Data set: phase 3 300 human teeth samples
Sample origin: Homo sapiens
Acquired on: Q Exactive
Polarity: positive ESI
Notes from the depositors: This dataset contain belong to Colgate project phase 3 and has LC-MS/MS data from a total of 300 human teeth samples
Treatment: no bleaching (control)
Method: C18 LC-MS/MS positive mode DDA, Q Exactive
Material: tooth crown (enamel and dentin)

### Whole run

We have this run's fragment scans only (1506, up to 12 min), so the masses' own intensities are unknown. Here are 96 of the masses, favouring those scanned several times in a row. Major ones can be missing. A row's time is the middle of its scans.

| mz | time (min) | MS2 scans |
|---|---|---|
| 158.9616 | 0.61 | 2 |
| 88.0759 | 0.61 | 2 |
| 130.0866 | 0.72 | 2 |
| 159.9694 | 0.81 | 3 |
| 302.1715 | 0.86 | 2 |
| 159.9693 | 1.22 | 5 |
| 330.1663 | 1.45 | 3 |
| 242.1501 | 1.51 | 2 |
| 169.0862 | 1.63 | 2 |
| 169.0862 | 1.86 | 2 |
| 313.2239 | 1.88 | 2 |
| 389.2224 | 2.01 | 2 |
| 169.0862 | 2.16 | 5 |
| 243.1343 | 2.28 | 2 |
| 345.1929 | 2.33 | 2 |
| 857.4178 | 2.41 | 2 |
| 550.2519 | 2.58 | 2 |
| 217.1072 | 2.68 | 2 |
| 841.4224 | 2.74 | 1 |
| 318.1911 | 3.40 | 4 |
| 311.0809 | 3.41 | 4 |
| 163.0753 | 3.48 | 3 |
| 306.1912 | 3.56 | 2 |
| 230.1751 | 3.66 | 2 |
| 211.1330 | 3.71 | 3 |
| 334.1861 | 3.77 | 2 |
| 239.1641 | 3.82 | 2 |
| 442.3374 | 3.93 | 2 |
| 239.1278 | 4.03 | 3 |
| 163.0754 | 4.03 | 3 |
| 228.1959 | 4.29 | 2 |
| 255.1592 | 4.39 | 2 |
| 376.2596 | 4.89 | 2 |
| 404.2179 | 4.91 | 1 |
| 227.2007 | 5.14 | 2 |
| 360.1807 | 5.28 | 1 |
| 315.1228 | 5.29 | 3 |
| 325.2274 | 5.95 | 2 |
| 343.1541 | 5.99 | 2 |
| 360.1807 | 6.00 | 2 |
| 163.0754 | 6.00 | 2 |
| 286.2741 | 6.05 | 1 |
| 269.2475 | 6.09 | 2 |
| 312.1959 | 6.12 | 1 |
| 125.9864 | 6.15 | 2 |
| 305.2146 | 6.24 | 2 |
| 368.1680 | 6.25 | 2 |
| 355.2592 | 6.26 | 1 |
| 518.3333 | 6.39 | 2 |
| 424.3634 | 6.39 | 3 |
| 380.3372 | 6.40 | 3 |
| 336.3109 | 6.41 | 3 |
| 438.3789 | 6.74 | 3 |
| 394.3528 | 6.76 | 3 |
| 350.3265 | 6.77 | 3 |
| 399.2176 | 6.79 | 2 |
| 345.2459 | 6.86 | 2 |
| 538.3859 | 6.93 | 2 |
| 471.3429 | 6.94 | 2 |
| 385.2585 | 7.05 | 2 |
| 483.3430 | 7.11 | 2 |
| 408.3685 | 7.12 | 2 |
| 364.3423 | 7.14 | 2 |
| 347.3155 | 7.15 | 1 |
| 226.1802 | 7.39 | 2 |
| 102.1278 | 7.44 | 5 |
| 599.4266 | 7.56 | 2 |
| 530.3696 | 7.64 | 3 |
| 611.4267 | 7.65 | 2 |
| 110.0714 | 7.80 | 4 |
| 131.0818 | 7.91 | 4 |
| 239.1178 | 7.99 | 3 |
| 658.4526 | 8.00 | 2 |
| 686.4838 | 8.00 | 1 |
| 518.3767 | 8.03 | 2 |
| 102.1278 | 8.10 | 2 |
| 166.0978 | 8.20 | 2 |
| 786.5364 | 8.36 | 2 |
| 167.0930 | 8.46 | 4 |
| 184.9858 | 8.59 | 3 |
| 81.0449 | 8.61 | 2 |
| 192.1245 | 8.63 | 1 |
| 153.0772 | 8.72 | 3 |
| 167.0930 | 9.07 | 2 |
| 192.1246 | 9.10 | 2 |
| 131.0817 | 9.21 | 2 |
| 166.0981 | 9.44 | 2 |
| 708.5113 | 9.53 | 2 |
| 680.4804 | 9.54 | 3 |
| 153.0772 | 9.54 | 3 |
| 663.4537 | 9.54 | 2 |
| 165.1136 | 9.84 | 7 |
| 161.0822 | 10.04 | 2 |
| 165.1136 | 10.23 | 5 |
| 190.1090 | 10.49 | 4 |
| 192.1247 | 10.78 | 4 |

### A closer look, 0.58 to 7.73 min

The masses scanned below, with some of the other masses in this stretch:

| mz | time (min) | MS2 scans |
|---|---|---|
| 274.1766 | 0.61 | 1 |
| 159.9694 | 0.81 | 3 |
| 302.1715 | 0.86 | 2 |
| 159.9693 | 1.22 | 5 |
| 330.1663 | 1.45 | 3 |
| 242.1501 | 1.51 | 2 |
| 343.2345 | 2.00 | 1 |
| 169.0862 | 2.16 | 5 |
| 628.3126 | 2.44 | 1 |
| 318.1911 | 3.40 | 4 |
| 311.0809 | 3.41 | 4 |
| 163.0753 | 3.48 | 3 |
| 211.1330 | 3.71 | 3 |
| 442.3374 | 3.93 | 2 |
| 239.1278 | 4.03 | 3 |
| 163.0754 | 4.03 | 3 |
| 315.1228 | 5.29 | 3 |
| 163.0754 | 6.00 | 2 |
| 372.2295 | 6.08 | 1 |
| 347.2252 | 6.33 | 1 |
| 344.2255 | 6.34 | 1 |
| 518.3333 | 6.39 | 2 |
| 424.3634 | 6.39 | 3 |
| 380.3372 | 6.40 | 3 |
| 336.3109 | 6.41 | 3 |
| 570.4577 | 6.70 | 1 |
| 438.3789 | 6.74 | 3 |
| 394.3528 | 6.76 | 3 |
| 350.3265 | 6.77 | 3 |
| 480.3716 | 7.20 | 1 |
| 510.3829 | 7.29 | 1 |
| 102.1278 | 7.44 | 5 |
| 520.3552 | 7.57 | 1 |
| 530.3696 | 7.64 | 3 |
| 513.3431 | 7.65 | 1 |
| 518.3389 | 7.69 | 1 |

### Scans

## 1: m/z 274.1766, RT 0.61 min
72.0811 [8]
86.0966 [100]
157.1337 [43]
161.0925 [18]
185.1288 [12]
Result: Assigned ions: 185.1288 C9H17N2O2+, 161.0925 C6H13N2O3+, 157.1337 C8H17N2O+, 86.0966 C5H12N+, 72.0811 C4H10N+. C12H24N3O4+; most likely C12H23N3O4 as [M+H]+. No structure assigned. Likely class: Polypeptides.
Possible structures for C12H23N3O4 [M+H]+ (probability): Ile-Ala-Ala, CCC(C)C(N)C(=O)NC(C)C(=O)NC(C)C(=O)O, p=0.13; Leu-Ala-Ala, CC(C)CC(N)C(=O)NC(C)C(=O)NC(C)C(=O)O, p=0.07; Ala-Ile-Ala, CCC(C)C(NC(=O)C(C)N)C(=O)NC(C)C(=O)O, p=0.05; Ala-Leu-Ala, CC(C)CC(NC(=O)C(C)N)C(=O)NC(C)C(=O)O, p=0.03; not listed, p=0.72

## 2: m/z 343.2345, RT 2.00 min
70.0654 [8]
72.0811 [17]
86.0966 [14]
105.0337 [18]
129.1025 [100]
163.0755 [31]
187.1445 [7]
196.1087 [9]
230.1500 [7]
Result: Ion formula probably C16H31N4O4+. This ion alone may not settle the call.

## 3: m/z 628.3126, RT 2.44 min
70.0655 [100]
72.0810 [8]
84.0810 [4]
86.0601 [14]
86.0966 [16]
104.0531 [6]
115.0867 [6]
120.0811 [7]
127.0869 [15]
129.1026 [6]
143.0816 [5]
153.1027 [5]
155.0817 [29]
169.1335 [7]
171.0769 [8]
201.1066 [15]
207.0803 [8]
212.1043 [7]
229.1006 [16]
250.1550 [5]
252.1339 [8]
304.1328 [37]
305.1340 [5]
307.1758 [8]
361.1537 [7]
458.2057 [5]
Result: C27H46N7O8S+; most likely C27H45N7O8S as [M+H]+. No structure assigned.

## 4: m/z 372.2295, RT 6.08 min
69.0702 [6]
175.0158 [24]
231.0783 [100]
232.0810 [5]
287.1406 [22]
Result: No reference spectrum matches. Ranked ion formulas (unconfirmed): C19H35NO4P+, score 0.13. Small ions: 69.0702 C5H9+.

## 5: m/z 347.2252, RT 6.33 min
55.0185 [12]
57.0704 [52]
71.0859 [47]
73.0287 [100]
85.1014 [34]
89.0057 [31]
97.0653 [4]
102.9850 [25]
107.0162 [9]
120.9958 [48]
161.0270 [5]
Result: Assigned product ions: 120.9958 C3H5O3S+, 73.0287 C3H5O2+, 57.0704 C4H9+. Ion formula probably C18H35O4S+.

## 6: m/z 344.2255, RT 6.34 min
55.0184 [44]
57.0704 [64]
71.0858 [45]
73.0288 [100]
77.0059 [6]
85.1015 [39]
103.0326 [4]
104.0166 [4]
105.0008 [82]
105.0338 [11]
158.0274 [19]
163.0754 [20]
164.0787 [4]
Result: Assigned product ions: 105.0008 C3H5O2S+, 73.0288 C3H5O2+, 57.0704 C4H9+. C18H34NO3S+; most likely C18H33NO3S as [M+H]+. No structure assigned.
Possible structures for C18H33NO3S [M+H]+ (probability): CCCCCCCCCCCCOC(=O)CCS(=O)CCC#N (in silico), p=0.15; not listed, p=0.85

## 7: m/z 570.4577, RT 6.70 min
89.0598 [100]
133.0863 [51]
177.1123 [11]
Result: Fragment formulas: 133.0863 C6H13O3+, 89.0598 C4H9O2+. C29H64NO9+; most likely C29H60O9 as [M+NH4]+. No structure assigned. Likely class: Organooxygen compounds.
Possible structures for C29H60O9 [M+NH4]+ (probability): CCCCCCCCCCCC(C)OCCOCCOCCOCCOCCOCCOCCOCCO, p=0.26; CCCCCCCCCCCCCOCCOCCOCCOCCOCCOCCOCCOCCO, p=0.14; CCCCCCCCCCC(CC)OCCOCCOCCOCCOCCOCCOCCOCCO (in silico), p=0.04; CCCCCCC(CCCCCC)OCCOCCOCCOCCOCCOCCOCCOCCO (in silico), p=0.03; not listed, p=0.53

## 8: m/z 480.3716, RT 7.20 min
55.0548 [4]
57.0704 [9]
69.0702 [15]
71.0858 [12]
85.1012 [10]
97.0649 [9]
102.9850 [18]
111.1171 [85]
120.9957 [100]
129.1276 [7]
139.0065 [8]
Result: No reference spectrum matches. Ranked ion formulas (unconfirmed): C25H54NO5S+, score 0.31. Small ions: 111.1171 C8H15+, 85.1012 C6H13+, 71.0858 C5H11+, 69.0702 C5H9+, 57.0704 C4H9+.

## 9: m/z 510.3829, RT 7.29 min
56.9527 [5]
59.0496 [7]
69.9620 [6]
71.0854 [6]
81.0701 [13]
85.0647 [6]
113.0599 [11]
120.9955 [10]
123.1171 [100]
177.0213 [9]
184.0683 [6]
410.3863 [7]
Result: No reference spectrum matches. Ranked ion formulas (unconfirmed): C26H56NO6S+, score 0.24. Small ions: 123.1171 C9H15+, 113.0599 C6H9O2+, 85.0647 C5H9O+, 81.0701 C6H9+, 59.0496 C3H7O+.

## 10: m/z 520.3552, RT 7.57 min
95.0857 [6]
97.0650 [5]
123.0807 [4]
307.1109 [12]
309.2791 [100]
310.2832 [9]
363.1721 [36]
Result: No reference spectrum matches. Ranked ion formulas (unconfirmed): C30H51NO4P+, score 0.28. Small ions: 97.0650 C6H9O+, 95.0857 C7H11+.

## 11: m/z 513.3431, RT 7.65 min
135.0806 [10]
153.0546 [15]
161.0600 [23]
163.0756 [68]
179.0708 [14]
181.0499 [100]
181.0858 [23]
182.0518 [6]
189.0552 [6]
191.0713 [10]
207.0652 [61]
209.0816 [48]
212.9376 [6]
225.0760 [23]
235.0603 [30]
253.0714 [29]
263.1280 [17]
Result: Assigned ions: 209.0816 C11H13O4+, 207.0652 C11H11O4+, 181.0499 C9H9O4+, 163.0756 C10H11O2+. Composition C28H49O8+; not identified further.

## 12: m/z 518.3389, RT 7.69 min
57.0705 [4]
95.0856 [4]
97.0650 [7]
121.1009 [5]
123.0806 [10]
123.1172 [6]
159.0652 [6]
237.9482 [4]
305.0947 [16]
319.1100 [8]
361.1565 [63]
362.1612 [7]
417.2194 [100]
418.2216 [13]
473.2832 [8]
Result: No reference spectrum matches. Ranked ion formulas (unconfirmed): C30H49NO4P+, score 0.73. The first would be C30H48NO4P as [M+H]+. Small ions: 159.0652 C7H11O4+, 123.1172 C9H15+, 123.0806 C8H11O+, 97.0650 C6H9O+.

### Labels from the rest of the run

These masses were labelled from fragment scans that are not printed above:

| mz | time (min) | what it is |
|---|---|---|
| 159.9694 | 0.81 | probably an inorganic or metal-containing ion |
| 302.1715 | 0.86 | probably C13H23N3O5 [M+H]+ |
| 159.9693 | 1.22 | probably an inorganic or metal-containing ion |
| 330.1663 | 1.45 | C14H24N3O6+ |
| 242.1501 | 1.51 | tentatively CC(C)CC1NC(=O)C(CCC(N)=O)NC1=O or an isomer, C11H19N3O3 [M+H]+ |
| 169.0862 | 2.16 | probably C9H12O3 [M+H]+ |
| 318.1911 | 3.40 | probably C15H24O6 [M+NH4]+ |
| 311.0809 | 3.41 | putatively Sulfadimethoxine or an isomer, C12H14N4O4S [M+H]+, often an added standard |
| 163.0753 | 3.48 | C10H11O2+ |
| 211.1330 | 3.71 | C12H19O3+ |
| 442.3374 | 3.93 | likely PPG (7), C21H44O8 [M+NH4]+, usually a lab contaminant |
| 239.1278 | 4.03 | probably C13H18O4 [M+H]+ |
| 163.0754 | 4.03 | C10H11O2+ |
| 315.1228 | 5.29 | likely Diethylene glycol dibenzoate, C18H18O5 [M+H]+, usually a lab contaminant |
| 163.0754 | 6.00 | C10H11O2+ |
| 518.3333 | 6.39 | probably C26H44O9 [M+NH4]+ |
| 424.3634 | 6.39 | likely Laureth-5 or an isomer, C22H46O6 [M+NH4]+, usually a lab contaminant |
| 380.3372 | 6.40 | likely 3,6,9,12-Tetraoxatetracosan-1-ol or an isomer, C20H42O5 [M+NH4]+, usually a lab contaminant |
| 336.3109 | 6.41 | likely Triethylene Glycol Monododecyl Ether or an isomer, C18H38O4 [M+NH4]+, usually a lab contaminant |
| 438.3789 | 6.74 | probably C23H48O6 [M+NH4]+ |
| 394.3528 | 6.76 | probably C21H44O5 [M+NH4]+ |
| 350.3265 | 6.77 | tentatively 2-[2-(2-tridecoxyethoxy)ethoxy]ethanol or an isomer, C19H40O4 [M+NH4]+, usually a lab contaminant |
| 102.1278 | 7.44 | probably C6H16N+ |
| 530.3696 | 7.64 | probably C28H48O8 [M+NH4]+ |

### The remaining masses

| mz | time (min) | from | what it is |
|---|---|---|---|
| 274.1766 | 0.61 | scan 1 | probably C12H23N3O4 [M+H]+ |
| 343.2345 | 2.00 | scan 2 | tentatively C16H31N4O4+ |
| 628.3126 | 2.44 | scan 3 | probably C27H45N7O8S [M+H]+ |
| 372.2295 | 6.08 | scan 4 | unassigned |
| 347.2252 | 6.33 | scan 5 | tentatively C18H35O4S+ |
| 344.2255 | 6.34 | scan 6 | probably C18H33NO3S [M+H]+ |
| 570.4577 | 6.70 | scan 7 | probably C29H60O9 [M+NH4]+ |
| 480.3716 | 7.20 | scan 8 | unassigned |
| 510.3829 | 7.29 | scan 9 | unassigned |
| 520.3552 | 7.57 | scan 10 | unassigned |
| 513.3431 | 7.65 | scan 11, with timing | probably [M+H]+ of the molecule that gives 530.3696 (C28H48O8) |
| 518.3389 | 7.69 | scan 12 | unassigned |

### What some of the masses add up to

- At 7.64 min, 2 masses probably come from one molecule, C28H48O8: 530.3696 [M+NH4]+ and 513.3431 [M+H]+.